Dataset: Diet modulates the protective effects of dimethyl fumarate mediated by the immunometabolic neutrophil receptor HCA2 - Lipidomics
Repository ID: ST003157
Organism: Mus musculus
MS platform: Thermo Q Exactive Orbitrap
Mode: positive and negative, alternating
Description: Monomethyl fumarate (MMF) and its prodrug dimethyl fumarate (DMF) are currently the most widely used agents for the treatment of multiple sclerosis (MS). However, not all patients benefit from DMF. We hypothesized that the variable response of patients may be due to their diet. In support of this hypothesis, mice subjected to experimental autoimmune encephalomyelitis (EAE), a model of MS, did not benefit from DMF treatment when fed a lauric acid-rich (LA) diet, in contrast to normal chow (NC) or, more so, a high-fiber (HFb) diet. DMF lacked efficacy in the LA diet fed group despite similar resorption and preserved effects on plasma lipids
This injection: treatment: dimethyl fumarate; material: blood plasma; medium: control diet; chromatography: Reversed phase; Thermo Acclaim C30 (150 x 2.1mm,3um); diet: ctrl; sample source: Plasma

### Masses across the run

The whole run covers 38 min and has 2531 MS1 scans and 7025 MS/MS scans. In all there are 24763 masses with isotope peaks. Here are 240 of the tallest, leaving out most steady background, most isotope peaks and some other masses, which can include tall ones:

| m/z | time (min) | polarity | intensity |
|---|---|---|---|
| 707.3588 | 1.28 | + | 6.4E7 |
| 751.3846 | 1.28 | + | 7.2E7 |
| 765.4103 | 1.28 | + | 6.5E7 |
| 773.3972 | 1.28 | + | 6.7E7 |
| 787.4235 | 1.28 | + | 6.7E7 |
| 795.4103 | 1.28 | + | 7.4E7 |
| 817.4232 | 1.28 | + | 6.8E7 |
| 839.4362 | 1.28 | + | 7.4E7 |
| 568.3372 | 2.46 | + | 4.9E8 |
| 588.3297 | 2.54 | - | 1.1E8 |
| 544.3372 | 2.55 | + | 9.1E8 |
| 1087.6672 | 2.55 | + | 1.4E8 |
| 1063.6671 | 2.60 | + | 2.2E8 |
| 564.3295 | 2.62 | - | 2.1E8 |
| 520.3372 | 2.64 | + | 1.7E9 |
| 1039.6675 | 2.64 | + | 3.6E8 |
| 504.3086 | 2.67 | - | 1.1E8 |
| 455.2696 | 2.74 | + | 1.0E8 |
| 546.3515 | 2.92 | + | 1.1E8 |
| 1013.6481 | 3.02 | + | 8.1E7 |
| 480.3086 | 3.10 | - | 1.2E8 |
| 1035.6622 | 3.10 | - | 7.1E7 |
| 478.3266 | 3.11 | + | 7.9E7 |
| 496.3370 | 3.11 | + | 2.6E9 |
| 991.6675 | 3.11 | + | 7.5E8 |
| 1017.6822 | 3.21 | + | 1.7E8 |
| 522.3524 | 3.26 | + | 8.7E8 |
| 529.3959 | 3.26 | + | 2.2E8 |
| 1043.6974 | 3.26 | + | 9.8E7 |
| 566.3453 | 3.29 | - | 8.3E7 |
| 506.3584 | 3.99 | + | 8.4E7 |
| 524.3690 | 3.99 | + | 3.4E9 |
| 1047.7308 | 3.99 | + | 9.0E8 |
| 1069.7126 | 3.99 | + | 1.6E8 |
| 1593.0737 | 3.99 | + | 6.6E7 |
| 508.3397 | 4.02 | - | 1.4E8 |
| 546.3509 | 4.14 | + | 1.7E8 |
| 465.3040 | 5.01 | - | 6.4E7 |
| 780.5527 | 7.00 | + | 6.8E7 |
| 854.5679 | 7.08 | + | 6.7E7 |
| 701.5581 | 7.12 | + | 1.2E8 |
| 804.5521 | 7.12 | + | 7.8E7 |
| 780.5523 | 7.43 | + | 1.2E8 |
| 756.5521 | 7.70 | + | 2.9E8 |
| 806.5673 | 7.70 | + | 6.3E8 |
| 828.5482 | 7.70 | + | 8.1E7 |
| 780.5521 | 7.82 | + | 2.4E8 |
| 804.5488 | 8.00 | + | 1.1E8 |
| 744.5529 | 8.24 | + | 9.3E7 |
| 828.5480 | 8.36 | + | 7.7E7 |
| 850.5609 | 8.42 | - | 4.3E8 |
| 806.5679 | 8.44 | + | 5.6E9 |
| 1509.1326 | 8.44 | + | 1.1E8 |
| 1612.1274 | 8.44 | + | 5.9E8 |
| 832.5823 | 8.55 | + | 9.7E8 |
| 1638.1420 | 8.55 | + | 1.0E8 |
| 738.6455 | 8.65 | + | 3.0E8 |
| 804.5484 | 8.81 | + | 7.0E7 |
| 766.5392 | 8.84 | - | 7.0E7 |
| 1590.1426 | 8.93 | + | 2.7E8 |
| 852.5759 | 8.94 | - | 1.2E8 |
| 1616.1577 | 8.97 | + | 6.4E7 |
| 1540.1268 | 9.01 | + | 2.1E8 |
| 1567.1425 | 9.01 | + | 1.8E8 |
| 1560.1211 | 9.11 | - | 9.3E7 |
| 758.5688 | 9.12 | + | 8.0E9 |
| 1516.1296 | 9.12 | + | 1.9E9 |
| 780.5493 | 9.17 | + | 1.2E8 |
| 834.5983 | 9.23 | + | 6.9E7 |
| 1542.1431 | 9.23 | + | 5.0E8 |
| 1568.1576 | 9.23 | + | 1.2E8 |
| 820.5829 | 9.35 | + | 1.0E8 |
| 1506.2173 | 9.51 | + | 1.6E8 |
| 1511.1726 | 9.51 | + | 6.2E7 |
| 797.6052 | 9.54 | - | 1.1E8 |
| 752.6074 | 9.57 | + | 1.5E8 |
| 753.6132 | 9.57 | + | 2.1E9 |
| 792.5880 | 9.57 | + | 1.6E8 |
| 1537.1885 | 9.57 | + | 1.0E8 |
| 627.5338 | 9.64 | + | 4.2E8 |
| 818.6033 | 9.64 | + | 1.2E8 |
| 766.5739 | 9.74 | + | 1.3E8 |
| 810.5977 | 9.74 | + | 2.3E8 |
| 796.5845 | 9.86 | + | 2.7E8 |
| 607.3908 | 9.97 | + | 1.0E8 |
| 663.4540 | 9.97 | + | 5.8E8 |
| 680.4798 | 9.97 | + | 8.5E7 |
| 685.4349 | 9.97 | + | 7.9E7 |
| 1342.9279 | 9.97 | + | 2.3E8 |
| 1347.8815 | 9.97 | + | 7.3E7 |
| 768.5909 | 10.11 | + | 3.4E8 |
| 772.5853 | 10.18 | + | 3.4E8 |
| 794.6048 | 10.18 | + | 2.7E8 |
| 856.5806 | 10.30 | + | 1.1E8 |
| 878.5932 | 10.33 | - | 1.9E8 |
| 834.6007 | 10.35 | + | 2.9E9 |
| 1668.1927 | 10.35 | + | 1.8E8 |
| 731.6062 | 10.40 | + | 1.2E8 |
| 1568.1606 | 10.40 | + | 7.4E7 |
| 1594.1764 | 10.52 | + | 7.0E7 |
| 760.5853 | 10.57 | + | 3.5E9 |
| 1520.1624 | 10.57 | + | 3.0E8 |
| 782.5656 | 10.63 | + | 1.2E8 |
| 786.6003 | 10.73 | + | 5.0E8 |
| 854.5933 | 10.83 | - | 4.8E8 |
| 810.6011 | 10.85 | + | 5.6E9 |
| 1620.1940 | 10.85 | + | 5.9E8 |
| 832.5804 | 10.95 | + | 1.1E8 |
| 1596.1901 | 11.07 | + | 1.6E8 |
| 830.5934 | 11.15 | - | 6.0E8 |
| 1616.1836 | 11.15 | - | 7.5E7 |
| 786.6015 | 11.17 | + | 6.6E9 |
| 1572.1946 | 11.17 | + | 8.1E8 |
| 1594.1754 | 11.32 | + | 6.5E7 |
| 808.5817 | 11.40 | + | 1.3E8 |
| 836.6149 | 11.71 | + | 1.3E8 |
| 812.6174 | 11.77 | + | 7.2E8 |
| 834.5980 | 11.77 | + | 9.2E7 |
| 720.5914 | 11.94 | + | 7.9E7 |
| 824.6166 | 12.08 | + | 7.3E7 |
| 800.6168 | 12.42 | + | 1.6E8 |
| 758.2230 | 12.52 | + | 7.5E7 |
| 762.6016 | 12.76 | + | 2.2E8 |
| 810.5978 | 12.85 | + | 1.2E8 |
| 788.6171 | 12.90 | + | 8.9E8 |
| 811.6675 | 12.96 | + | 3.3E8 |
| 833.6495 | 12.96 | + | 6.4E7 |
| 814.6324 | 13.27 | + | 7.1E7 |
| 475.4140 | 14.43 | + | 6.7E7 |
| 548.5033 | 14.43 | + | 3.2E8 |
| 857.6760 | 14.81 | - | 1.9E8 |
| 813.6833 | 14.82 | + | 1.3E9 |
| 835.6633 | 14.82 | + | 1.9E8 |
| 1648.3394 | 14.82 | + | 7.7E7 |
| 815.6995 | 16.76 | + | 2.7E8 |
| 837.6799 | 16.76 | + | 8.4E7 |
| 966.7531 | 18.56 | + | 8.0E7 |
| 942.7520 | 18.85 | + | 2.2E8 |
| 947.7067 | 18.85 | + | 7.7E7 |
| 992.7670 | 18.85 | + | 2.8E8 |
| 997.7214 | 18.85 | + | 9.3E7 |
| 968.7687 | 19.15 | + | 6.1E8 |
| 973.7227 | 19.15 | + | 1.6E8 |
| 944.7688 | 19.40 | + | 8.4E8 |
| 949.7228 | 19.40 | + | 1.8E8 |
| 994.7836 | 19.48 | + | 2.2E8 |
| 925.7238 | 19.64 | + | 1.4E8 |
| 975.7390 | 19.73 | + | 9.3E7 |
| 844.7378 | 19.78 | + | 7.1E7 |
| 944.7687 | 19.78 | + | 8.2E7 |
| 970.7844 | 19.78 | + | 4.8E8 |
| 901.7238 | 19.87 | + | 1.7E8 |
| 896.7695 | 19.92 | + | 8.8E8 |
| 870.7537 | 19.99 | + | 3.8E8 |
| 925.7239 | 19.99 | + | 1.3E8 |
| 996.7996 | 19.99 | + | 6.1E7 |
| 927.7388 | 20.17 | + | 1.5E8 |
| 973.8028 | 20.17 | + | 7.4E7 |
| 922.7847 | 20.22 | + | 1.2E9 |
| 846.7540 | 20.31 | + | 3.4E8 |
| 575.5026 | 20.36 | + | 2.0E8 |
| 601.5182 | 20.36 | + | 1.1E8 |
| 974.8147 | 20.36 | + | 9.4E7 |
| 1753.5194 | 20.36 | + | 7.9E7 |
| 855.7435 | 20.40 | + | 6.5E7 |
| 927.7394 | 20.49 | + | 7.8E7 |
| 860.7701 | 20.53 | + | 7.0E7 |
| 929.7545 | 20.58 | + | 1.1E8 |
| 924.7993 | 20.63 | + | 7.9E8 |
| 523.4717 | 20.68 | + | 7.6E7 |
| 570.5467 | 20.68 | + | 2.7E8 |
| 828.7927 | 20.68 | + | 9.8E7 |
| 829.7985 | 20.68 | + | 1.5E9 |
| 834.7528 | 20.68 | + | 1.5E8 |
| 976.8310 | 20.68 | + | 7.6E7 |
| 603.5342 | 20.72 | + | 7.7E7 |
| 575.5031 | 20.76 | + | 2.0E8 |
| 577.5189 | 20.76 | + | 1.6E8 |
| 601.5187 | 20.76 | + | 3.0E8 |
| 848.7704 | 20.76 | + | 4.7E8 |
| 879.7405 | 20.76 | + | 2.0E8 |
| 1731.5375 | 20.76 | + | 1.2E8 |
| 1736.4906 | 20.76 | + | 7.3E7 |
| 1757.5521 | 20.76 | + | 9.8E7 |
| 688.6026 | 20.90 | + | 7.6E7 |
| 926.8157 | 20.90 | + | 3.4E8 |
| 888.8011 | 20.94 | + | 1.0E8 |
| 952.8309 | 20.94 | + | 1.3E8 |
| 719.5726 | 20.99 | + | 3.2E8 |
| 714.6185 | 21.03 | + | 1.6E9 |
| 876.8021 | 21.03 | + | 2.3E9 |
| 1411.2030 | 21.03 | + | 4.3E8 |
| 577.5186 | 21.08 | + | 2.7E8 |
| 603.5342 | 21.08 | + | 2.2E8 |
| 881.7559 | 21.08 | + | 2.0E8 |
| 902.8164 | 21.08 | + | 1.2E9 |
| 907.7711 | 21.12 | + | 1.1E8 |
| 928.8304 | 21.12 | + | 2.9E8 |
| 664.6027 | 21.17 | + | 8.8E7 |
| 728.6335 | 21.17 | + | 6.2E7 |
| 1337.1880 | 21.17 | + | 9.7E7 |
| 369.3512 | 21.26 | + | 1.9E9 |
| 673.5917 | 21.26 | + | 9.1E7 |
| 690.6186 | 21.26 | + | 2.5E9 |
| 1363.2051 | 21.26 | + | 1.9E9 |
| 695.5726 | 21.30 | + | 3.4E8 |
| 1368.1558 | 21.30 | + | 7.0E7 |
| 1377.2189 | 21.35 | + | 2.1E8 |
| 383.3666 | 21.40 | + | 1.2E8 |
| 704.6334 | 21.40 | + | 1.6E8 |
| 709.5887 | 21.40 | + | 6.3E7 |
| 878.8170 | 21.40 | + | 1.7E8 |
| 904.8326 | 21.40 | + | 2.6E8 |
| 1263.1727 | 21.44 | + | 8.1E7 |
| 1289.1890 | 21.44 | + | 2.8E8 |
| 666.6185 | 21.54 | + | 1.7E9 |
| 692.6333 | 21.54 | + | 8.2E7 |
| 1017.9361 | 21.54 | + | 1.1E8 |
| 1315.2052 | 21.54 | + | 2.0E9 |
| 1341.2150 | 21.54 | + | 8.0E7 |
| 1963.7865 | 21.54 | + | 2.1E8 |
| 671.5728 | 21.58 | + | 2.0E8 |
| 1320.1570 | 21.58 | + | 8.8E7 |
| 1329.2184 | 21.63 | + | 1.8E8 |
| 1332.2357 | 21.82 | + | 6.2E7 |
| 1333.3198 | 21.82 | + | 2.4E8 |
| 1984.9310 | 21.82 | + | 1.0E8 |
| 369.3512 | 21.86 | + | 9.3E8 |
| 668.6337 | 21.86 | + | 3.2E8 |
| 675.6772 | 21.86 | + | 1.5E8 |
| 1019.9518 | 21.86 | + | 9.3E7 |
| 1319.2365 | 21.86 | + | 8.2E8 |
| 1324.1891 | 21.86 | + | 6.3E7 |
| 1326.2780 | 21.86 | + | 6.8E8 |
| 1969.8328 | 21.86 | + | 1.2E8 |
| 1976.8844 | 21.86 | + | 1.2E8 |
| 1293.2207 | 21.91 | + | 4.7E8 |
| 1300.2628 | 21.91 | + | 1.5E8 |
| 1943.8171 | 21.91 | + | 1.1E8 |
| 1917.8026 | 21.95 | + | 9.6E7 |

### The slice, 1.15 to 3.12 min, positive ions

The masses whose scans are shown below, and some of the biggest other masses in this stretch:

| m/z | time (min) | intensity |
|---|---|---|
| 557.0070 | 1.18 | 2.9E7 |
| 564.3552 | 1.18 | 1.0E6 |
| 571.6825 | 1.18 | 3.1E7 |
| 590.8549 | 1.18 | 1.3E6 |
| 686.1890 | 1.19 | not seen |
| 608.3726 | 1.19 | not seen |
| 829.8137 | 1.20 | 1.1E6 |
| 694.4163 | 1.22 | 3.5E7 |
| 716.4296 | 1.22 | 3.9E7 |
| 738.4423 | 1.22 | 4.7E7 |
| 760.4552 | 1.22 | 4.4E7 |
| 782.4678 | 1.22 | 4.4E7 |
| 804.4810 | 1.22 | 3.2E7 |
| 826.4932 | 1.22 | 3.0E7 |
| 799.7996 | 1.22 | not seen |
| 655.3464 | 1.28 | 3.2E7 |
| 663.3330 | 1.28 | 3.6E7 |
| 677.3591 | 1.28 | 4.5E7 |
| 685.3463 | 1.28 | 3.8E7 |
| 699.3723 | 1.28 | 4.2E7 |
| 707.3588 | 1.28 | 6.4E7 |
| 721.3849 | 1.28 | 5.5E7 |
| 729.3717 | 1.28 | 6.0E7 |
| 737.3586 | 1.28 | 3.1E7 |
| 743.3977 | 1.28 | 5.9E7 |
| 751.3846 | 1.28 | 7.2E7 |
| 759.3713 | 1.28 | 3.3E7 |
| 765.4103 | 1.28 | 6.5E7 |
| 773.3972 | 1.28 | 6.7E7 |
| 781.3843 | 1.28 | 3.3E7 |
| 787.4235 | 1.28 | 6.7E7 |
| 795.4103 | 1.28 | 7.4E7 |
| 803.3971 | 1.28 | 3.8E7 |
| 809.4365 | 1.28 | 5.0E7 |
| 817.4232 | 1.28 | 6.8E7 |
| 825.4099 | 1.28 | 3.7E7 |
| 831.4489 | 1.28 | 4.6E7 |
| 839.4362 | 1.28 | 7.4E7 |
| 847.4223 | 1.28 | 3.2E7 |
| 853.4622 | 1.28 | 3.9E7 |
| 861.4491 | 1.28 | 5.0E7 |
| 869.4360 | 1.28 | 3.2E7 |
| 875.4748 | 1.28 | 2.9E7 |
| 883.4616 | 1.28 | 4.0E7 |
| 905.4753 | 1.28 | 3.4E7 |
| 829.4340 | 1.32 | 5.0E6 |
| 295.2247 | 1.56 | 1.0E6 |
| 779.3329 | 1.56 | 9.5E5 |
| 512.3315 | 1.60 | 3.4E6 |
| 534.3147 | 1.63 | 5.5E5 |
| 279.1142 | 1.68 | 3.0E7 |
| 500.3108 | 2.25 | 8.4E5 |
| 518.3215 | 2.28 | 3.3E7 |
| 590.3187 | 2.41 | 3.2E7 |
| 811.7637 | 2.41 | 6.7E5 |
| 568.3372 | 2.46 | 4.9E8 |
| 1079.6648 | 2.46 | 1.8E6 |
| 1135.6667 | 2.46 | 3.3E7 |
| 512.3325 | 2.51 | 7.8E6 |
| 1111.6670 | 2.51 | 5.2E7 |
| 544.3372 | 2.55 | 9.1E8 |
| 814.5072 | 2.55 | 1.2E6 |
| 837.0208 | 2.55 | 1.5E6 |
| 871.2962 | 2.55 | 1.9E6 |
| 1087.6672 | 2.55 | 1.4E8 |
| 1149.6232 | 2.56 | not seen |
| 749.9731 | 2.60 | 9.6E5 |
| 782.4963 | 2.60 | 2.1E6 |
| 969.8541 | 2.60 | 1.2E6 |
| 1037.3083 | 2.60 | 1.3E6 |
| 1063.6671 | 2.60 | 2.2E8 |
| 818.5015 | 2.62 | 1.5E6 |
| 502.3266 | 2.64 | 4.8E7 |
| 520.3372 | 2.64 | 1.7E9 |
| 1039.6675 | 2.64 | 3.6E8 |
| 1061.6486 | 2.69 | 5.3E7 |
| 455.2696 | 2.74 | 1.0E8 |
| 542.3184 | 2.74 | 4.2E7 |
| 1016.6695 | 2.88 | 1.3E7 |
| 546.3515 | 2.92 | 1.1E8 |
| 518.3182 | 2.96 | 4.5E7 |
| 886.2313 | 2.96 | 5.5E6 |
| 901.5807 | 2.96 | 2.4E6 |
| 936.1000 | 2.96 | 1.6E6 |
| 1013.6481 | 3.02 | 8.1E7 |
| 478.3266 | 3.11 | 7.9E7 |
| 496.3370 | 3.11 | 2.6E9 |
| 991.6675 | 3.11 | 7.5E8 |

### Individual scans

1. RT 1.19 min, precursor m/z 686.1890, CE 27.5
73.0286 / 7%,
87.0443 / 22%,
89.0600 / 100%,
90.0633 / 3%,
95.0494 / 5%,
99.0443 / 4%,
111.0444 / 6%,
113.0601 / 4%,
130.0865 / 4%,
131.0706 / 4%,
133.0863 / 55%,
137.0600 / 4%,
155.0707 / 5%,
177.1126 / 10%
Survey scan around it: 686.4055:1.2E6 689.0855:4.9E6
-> Low-mass fragments fit 89.0600 C4H9O2+, 87.0443 C4H7O2+, 73.0286 C3H5O2+. No confident formula. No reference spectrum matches.

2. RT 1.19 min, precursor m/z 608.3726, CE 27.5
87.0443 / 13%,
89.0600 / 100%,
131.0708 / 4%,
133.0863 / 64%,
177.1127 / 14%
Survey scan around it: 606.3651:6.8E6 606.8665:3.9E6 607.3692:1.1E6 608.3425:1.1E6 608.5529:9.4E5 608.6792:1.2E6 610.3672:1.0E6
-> Low-mass fragments fit 89.0600 C4H9O2+, 87.0443 C4H7O2+. No confident formula. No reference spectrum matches.

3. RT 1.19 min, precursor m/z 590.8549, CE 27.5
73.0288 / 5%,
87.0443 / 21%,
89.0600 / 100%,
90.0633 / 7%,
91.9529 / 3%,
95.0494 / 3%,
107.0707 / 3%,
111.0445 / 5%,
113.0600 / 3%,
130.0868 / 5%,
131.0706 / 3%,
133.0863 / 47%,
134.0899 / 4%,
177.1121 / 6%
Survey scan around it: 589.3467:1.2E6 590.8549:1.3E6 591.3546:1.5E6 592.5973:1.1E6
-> Low-mass fragments fit 89.0600 C4H9O2+, 87.0443 C4H7O2+, 73.0288 C3H5O2+. No confident formula. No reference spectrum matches. The spectrum may be mixed.

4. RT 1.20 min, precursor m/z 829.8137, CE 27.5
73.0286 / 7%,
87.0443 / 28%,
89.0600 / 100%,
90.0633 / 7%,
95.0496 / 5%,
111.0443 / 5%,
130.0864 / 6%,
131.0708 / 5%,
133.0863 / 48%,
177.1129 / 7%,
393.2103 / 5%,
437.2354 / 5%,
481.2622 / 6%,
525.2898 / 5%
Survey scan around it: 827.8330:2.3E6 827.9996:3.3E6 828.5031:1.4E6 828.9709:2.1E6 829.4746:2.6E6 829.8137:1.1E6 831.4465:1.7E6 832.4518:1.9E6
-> Low-mass fragments fit 89.0600 C4H9O2+, 87.0443 C4H7O2+, 73.0286 C3H5O2+. No confident formula. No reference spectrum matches. The spectrum may be mixed.

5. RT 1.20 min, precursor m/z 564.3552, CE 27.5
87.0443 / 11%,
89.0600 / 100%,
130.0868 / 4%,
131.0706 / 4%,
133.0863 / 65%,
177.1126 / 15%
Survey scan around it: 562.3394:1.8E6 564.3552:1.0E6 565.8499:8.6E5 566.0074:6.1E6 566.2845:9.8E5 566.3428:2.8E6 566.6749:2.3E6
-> C24H50O13, [M+NH4]+: dodecaethylene glycol or an isomer (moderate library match). OCCOCCOCCOCCOCCOCCOCCOCCOCCOCCOCCOCCO.
Annotated peaks:
- 177.1126 C8H17O4+
- 133.0863 C6H13O3+
- 131.0706 C6H11O3+
- 89.0600 C4H9O2+
- 87.0443 C4H7O2+

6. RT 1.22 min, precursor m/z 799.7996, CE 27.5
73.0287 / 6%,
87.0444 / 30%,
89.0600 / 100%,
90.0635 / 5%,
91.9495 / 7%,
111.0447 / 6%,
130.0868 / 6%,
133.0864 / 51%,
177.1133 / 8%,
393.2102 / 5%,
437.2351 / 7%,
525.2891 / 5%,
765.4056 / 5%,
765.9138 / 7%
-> Low-mass fragments fit 89.0600 C4H9O2+, 87.0444 C4H7O2+, 73.0287 C3H5O2+. No confident formula. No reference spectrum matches.

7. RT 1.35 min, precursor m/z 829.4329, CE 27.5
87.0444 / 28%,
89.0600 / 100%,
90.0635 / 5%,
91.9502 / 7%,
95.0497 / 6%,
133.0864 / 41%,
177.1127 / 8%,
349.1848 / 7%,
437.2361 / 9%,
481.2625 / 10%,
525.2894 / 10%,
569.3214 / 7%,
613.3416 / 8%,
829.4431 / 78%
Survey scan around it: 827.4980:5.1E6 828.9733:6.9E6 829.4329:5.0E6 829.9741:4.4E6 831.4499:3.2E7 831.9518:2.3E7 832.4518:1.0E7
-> Low-mass fragments fit 89.0600 C4H9O2+, 87.0444 C4H7O2+. No confident formula. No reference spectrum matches. The spectrum may be mixed.

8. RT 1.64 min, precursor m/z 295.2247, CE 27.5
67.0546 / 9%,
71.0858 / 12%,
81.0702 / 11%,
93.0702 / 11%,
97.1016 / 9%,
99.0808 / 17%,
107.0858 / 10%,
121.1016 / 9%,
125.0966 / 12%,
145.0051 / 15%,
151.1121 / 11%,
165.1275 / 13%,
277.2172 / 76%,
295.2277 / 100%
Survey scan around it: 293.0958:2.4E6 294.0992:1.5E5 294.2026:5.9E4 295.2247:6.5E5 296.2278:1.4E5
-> Ion formula probably C18H31O3+. Confidence 0.84.
Annotated peaks:
- 295.2277 C18H31O3+ precursor
- 277.2172 C18H29O2+ (loss of H2O)
- 165.1275 C11H17O+ (loss of C7H14O2)
- 151.1121 C10H15O+ (loss of C8H16O2)
- 125.0966 C8H13O+ (loss of C10H18O2)
- 121.1016 C9H13+ (loss of C9H18O3)
- 107.0858 C8H11+ (loss of C10H20O3)
- 99.0808 C6H11O+ (loss of C12H20O2)
- 97.1016 C7H13+ (loss of C11H18O3)
- 93.0702 C7H9+
- 81.0702 C6H9+
- 71.0858 C5H11+
- 67.0546 C5H7+

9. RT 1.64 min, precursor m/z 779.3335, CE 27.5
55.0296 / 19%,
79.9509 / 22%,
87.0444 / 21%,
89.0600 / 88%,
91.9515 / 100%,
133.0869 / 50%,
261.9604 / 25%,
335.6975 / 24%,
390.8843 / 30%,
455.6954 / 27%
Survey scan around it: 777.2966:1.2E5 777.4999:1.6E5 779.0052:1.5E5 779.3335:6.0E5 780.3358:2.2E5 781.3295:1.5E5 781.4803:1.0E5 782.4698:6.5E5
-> Low-mass fragments fit 133.0869 C6H13O3+, 89.0600 C4H9O2+, 87.0444 C4H7O2+, 55.0296 C2H3N2+. No confident formula. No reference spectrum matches.

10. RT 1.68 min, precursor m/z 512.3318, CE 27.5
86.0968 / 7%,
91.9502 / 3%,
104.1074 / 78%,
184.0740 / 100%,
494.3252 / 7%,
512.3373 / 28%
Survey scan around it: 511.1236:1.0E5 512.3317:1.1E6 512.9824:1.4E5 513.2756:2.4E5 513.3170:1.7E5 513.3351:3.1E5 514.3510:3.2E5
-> Tentatively the lipid LPC 16:0;O (C24H50NO8P, [M+H]+). This ion alone may not settle the call. Confidence 0.83.
Annotated peaks:
- 512.3373 C24H51NO8P+ precursor
- 494.3252 C24H49NO7P+ (loss of H2O)
- 184.0740 C5H15NO4P+
- 104.1074 C5H14NO+
- 86.0968 C5H12N+

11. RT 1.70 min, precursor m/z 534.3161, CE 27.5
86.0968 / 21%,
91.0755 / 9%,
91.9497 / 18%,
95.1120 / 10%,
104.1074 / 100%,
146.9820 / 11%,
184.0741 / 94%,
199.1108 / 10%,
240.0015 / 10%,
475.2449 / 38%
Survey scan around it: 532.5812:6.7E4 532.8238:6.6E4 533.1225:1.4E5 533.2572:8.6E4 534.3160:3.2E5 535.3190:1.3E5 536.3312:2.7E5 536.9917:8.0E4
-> Elutes with scan 10, and the two masses fit one molecule, C24H50NO8P, as [M+H]+ there and [M+Na]+ here. That would make the ion C24H50NNaO8P+.
Annotated peaks:
- 475.2449 C21H41NaO8P+ (loss of C3H9N)
- 146.9820 C2H5NaO4P+
- 104.1074 C5H14NO+
- 91.0755 C4H11O2+
- 86.0968 C5H12N+

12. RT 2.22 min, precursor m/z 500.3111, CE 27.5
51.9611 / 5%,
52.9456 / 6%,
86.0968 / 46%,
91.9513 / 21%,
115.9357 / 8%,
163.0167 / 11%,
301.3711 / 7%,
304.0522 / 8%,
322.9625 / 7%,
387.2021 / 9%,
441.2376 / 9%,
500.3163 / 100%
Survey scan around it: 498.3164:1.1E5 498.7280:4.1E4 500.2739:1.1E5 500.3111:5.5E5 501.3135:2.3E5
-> Neutral losses: C3H9N to 441.2376. Low-mass fragments fit 86.0968 C5H12N+. No confident formula. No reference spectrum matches.

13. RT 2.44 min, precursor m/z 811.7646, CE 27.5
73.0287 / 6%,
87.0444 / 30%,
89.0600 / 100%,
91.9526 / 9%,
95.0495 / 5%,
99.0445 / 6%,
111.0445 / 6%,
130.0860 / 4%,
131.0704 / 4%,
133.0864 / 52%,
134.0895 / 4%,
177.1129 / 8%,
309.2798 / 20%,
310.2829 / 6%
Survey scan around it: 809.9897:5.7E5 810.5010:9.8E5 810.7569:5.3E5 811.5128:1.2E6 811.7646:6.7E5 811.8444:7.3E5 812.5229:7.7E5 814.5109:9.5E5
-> Low-mass fragments fit 89.0600 C4H9O2+, 87.0444 C4H7O2+, 73.0287 C3H5O2+. No confident formula. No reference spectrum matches. The spectrum may be mixed.

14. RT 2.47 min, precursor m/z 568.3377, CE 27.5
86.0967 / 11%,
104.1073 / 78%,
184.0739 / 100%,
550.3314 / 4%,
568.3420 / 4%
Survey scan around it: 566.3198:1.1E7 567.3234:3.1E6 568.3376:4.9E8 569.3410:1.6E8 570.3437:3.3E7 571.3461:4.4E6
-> Lipid: LPC 22:6 (C30H50NO7P, [M+H]+).
Annotated peaks:
- 568.3420 C30H51NO7P+ precursor
- 184.0739 C5H15NO4P+
- 104.1073 C5H14NO+
- 86.0967 C5H12N+

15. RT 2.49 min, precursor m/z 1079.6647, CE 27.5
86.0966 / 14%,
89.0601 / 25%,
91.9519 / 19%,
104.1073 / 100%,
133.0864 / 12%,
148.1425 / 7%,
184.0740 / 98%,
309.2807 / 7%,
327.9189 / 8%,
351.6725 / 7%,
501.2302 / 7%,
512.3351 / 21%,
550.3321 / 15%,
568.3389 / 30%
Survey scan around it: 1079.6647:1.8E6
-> Low-mass fragments fit 104.1073 C5H14NO+, 89.0601 C4H9O2+, 86.0966 C5H12N+. No confident formula. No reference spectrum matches.

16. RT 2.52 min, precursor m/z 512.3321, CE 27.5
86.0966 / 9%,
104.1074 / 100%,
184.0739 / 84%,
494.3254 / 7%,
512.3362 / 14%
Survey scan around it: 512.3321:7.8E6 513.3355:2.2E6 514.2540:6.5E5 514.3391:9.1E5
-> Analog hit: LPC 16:1 | [M+H]+ | delta +18.0106 | +H2O. 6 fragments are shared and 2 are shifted. Ion formula C24H51NO8P+. Most simply water added: a hydrated form, or a less dehydrated ion of the same compound, position undetermined.
Annotated peaks:
- 512.3362 C24H51NO8P+ precursor
- 494.3254 C24H49NO7P+ (loss of H2O)
- 184.0739 C5H15NO4P+
- 104.1074 C5H14NO+
- 86.0966 C5H12N+

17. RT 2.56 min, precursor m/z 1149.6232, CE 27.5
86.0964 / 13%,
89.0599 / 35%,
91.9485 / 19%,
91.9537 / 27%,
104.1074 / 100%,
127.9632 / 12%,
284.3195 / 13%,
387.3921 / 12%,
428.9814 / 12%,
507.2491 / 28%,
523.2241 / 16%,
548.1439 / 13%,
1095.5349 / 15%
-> Low-mass fragments fit 104.1074 C5H14NO+, 89.0599 C4H9O2+, 86.0964 C5H12N+. No confident formula. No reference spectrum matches.

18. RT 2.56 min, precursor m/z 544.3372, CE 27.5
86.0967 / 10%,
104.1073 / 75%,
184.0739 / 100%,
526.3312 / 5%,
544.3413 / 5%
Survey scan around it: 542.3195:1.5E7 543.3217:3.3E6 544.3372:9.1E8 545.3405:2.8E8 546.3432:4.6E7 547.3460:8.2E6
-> Level 3: LPC 20:4 | C28H50NO7P | [M+H]+.
Annotated peaks:
- 544.3413 C28H51NO7P+ precursor
- 526.3312 C28H49NO6P+ (loss of H2O)
- 184.0739 C5H15NO4P+
- 104.1073 C5H14NO+
- 86.0967 C5H12N+

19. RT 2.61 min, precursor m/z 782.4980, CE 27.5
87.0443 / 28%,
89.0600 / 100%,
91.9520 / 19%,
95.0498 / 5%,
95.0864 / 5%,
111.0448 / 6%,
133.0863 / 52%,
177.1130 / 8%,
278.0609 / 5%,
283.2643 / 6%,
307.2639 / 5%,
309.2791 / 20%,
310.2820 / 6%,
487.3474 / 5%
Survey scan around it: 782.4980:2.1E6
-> Low-mass fragments fit 95.0864 C7H11+, 89.0600 C4H9O2+, 87.0443 C4H7O2+. No confident formula. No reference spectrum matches.

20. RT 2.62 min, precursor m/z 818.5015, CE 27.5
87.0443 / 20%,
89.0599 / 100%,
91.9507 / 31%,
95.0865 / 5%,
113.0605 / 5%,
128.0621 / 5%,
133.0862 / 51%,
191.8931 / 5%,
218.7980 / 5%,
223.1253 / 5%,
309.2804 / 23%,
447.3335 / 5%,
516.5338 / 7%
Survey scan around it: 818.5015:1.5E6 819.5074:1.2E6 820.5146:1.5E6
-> Low-mass fragments fit 89.0599 C4H9O2+, 87.0443 C4H7O2+. No confident formula. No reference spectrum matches.

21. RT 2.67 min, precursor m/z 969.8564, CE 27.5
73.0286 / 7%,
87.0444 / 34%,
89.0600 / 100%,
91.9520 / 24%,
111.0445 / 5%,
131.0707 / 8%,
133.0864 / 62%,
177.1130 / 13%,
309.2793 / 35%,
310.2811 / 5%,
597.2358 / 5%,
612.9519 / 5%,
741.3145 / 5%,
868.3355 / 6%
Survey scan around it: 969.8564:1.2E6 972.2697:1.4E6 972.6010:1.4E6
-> Low-mass fragments fit 89.0600 C4H9O2+, 87.0444 C4H7O2+, 73.0286 C3H5O2+. No confident formula. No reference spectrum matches.

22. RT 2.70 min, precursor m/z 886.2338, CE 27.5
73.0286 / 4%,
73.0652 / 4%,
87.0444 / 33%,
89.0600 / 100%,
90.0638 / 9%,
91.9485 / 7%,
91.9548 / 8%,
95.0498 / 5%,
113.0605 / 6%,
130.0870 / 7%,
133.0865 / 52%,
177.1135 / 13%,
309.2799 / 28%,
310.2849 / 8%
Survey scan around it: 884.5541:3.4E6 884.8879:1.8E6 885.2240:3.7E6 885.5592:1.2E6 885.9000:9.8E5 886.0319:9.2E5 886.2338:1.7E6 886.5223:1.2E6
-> Low-mass fragments fit 113.0605 C6H9O2+, 89.0600 C4H9O2+, 87.0444 C4H7O2+. No confident formula. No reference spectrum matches. The spectrum may be mixed.

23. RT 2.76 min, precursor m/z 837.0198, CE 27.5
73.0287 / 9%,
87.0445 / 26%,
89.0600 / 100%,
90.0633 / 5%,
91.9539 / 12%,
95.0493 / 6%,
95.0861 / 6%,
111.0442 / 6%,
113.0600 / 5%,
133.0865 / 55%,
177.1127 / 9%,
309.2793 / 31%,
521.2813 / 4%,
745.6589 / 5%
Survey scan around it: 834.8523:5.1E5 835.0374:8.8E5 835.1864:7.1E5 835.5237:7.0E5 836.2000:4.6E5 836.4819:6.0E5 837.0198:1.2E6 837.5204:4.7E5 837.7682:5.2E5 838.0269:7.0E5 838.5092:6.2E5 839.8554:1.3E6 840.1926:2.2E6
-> Low-mass fragments fit 95.0861 C7H11+, 89.0600 C4H9O2+, 87.0445 C4H7O2+, 73.0287 C3H5O2+. No confident formula. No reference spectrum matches.

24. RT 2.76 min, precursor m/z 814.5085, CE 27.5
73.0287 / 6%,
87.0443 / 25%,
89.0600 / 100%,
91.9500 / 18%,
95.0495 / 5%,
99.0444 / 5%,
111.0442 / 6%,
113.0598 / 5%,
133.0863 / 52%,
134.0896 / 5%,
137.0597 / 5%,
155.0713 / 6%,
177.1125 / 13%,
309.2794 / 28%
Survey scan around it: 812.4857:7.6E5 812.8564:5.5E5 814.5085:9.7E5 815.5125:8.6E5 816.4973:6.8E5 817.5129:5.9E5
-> Low-mass fragments fit 155.0713 C8H11O3+, 89.0600 C4H9O2+, 87.0443 C4H7O2+, 73.0287 C3H5O2+. No confident formula. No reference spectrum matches.

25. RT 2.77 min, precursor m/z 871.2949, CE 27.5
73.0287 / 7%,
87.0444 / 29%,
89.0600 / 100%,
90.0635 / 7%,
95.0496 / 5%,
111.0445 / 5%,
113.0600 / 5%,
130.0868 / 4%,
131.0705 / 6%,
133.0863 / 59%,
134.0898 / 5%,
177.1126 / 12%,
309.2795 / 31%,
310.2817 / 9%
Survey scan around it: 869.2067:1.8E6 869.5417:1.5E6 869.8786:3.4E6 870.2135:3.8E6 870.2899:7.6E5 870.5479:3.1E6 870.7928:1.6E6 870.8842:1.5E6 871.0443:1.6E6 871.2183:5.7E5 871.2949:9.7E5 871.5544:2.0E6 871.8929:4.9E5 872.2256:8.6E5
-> Low-mass fragments fit 89.0600 C4H9O2+, 87.0444 C4H7O2+, 73.0287 C3H5O2+. No confident formula. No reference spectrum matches. The spectrum may be mixed.

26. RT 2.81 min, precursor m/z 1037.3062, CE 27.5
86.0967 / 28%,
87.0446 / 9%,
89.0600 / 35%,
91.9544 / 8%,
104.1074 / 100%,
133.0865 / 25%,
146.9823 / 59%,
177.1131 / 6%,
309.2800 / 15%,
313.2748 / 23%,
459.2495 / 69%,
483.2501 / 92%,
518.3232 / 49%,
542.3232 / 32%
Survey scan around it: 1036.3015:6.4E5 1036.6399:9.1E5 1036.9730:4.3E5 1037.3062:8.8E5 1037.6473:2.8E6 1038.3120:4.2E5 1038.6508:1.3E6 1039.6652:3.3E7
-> Low-mass fragments fit 104.1074 C5H14NO+, 89.0600 C4H9O2+, 87.0446 C4H7O2+, 86.0967 C5H12N+. No confident formula. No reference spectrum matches. The spectrum may be mixed.

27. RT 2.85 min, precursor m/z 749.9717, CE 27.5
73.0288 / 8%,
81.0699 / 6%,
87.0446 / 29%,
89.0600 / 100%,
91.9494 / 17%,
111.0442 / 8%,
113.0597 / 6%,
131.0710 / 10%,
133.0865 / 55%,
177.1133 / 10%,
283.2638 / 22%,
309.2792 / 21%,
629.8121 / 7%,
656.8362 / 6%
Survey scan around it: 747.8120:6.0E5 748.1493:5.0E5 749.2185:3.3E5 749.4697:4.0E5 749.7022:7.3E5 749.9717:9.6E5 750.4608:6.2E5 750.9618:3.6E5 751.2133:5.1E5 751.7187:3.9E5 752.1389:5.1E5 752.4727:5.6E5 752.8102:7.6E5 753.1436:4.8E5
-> Low-mass fragments fit 89.0600 C4H9O2+, 87.0446 C4H7O2+, 81.0699 C6H9+, 73.0288 C3H5O2+. No confident formula. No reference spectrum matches. The spectrum may be mixed.

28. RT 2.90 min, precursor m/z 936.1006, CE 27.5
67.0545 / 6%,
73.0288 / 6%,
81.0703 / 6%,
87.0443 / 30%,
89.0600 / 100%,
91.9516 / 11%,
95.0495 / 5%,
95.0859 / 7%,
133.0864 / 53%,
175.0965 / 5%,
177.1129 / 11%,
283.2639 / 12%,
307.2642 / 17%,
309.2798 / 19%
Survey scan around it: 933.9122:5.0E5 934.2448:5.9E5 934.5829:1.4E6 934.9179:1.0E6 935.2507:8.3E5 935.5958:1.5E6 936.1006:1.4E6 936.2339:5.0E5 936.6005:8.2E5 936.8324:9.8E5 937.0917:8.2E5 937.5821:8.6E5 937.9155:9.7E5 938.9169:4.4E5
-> Low-mass fragments fit 95.0859 C7H11+, 89.0600 C4H9O2+, 87.0443 C4H7O2+, 81.0703 C6H9+, 73.0288 C3H5O2+, 67.0545 C5H7+. No confident formula. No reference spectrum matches.

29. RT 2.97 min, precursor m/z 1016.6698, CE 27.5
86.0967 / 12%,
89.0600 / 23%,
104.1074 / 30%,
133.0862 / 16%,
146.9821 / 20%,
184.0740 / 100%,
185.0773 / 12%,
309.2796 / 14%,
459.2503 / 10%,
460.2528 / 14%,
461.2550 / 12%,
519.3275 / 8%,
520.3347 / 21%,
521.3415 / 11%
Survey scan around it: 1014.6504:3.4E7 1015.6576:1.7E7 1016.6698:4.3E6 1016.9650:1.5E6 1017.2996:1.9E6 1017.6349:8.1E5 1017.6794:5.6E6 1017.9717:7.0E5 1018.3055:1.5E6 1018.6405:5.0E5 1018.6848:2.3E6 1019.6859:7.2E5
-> Low-mass fragments fit 104.1074 C5H14NO+, 89.0600 C4H9O2+, 86.0967 C5H12N+. No confident formula. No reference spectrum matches.

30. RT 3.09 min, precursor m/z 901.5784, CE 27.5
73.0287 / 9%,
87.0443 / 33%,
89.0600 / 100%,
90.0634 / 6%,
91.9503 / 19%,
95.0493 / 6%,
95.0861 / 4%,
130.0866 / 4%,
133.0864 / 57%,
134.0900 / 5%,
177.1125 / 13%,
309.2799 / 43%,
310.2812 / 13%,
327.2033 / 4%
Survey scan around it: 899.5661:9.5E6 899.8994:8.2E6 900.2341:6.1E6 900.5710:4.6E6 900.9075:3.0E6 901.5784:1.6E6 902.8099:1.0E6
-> Low-mass fragments fit 89.0600 C4H9O2+, 87.0443 C4H7O2+, 73.0287 C3H5O2+. No confident formula. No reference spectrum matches.

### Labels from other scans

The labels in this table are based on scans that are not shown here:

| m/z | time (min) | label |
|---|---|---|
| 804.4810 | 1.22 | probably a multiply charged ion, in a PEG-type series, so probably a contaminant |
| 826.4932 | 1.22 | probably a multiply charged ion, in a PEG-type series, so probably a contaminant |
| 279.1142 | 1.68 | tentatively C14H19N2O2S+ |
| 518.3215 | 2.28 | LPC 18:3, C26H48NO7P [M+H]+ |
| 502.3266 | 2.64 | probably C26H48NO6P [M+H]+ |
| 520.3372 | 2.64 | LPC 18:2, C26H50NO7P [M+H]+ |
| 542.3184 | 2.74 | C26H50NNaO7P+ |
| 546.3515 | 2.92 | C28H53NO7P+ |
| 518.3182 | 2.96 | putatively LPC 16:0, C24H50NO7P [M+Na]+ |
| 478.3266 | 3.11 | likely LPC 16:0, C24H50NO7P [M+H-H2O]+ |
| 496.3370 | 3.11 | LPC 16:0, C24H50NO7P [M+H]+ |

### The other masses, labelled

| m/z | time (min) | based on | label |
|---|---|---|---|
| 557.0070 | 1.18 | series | probably an ethoxylated polymer, one of a series 44.026 Da apart in neutral mass |
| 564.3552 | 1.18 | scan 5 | tentatively dodecaethylene glycol or an isomer, C24H50O13 [M+NH4]+, usually a lab contaminant |
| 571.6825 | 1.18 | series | probably an ethoxylated polymer, one of a series 44.026 Da apart in neutral mass |
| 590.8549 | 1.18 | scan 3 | unlabelled |
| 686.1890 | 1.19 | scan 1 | unlabelled |
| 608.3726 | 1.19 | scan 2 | unlabelled |
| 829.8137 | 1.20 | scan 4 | unlabelled |
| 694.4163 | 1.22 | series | probably an ethoxylated polymer, one of a series 44.026 Da apart in neutral mass |
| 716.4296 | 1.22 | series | probably an ethoxylated polymer, one of a series 44.026 Da apart in neutral mass |
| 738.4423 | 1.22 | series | probably an ethoxylated polymer, one of a series 44.026 Da apart in neutral mass |
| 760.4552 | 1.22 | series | probably an ethoxylated polymer, one of a series 44.026 Da apart in neutral mass |
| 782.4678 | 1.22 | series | probably an ethoxylated polymer, one of a series 44.026 Da apart in neutral mass |
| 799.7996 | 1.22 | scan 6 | unlabelled |
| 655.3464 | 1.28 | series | probably an ethoxylated polymer, one of a series 44.026 Da apart in neutral mass |
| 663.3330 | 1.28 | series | probably an ethoxylated polymer, one of a series 44.026 Da apart in neutral mass |
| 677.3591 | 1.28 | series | probably an ethoxylated polymer, one of a series 44.026 Da apart in neutral mass |
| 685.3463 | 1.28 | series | probably an ethoxylated polymer, one of a series 44.026 Da apart in neutral mass |
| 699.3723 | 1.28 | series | probably an ethoxylated polymer, one of a series 44.026 Da apart in neutral mass |
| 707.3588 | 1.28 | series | probably an ethoxylated polymer, one of a series 44.026 Da apart in neutral mass |
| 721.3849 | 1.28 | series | probably an ethoxylated polymer, one of a series 44.026 Da apart in neutral mass |
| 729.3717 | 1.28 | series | probably an ethoxylated polymer, one of a series 44.026 Da apart in neutral mass |
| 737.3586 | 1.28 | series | probably an ethoxylated polymer, one of a series 44.026 Da apart in neutral mass |
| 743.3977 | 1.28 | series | probably an ethoxylated polymer, one of a series 44.026 Da apart in neutral mass |
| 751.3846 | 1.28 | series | probably an ethoxylated polymer, one of a series 44.026 Da apart in neutral mass |
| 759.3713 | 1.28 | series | probably an ethoxylated polymer, one of a series 44.026 Da apart in neutral mass |
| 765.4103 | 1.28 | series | probably an ethoxylated polymer, one of a series 44.026 Da apart in neutral mass |
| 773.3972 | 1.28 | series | probably an ethoxylated polymer, one of a series 44.026 Da apart in neutral mass |
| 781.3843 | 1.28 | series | probably an ethoxylated polymer, one of a series 44.026 Da apart in neutral mass |
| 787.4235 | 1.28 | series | probably an ethoxylated polymer, one of a series 44.026 Da apart in neutral mass |
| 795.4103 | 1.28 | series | probably an ethoxylated polymer, one of a series 44.026 Da apart in neutral mass |
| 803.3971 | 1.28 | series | probably an ethoxylated polymer, one of a series 44.026 Da apart in neutral mass |
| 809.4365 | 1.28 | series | probably an ethoxylated polymer, one of a series 44.026 Da apart in neutral mass |
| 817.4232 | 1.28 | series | probably an ethoxylated polymer, one of a series 44.026 Da apart in neutral mass |
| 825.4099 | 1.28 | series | probably an ethoxylated polymer, one of a series 44.026 Da apart in neutral mass |
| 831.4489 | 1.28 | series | probably an ethoxylated polymer, one of a series 44.026 Da apart in neutral mass |
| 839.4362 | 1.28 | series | probably an ethoxylated polymer, one of a series 44.026 Da apart in neutral mass |
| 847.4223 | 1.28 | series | probably an ethoxylated polymer, one of a series 44.026 Da apart in neutral mass |
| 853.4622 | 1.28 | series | probably an ethoxylated polymer, one of a series 44.026 Da apart in neutral mass |
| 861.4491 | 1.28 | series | probably an ethoxylated polymer, one of a series 44.026 Da apart in neutral mass |
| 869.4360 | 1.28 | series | probably an ethoxylated polymer, one of a series 44.026 Da apart in neutral mass |
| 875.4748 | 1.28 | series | probably an ethoxylated polymer, one of a series 44.026 Da apart in neutral mass |
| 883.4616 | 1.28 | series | probably an ethoxylated polymer, one of a series 44.026 Da apart in neutral mass |
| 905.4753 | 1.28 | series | probably an ethoxylated polymer, one of a series 44.026 Da apart in neutral mass |
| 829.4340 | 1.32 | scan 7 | unlabelled |
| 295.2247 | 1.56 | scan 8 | tentatively C18H31O3+ |
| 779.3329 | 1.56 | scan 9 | unlabelled |
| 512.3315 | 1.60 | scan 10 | tentatively LPC 16:0;O, C24H50NO8P [M+H]+ |
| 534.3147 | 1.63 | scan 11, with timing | probably [M+Na]+ of the molecule that gives 512.3315 (tentatively LPC 16:0;O) |
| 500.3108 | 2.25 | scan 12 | unlabelled |
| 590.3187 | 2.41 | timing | probably [M+Na]+ of the molecule that gives 568.3372 (LPC 22:6) |
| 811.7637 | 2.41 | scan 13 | unlabelled |
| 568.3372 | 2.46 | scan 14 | LPC 22:6, C30H50NO7P [M+H]+ |
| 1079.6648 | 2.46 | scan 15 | unlabelled |
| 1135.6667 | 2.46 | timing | probably [2M+H]+ of the molecule that gives 568.3372 (LPC 22:6) |
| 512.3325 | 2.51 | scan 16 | C24H51NO8P+ |
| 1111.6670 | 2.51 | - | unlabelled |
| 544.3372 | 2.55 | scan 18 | LPC 20:4, C28H50NO7P [M+H]+ |
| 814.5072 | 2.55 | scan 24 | unlabelled |
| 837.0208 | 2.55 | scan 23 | unlabelled |
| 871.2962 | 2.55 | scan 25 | unlabelled |
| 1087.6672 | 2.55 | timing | probably [2M+H]+ of the molecule that gives 544.3372 (LPC 20:4) |
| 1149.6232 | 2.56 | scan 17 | unlabelled |
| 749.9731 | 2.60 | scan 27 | unlabelled |
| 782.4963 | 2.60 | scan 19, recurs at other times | unlabelled (perhaps background, or a peak's tail) |
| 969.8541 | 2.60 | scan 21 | unlabelled |
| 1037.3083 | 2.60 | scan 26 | unlabelled |
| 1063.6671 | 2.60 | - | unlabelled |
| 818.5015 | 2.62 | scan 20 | unlabelled |
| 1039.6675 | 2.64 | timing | probably [2M+H]+ of the molecule that gives 520.3372 (LPC 18:2) |
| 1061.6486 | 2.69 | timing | probably [2M+Na]+ of the molecule that gives 520.3372 (LPC 18:2) |
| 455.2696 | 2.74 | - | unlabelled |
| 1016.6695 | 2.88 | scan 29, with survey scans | probably an isotope peak of 1013.6481 |
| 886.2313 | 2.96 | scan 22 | unlabelled |
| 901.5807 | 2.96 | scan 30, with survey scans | probably an isotope peak of 900.9077 |
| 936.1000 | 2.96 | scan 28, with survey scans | probably an isotope peak of 935.5951 |
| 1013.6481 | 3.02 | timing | probably [2M+Na]+ of the molecule that gives 518.3182 (putatively LPC 16:0) |
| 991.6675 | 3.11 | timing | probably [2M+H]+ of the molecule that gives 496.3370 (LPC 16:0) |

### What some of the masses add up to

- At 1.60 min, 2 masses probably come from one molecule, tentatively LPC 16:0;O (C24H50NO8P): 512.3315 [M+H]+ and 534.3147 [M+Na]+.
- At 2.46 min, 3 masses probably come from one molecule, LPC 22:6 (C30H50NO7P): 568.3372 [M+H]+, 590.3187 [M+Na]+ and 1135.6667 [2M+H]+.
- At 2.55 min, 2 masses probably come from one molecule, LPC 20:4 (C28H50NO7P): 544.3372 [M+H]+ and 1087.6672 [2M+H]+.
- At 2.64 min, 3 masses probably come from one molecule, LPC 18:2 (C26H50NO7P): 520.3372 [M+H]+, 1039.6675 [2M+H]+ and 1061.6486 [2M+Na]+.
- At 2.96 min, 2 masses probably come from one molecule, putatively LPC 16:0 (C24H50NO7P): 518.3182 [M+Na]+ and 1013.6481 [2M+Na]+.
- At 3.11 min, 2 masses probably come from one molecule, LPC 16:0 (C24H50NO7P): 496.3370 [M+H]+ and 991.6675 [2M+H]+.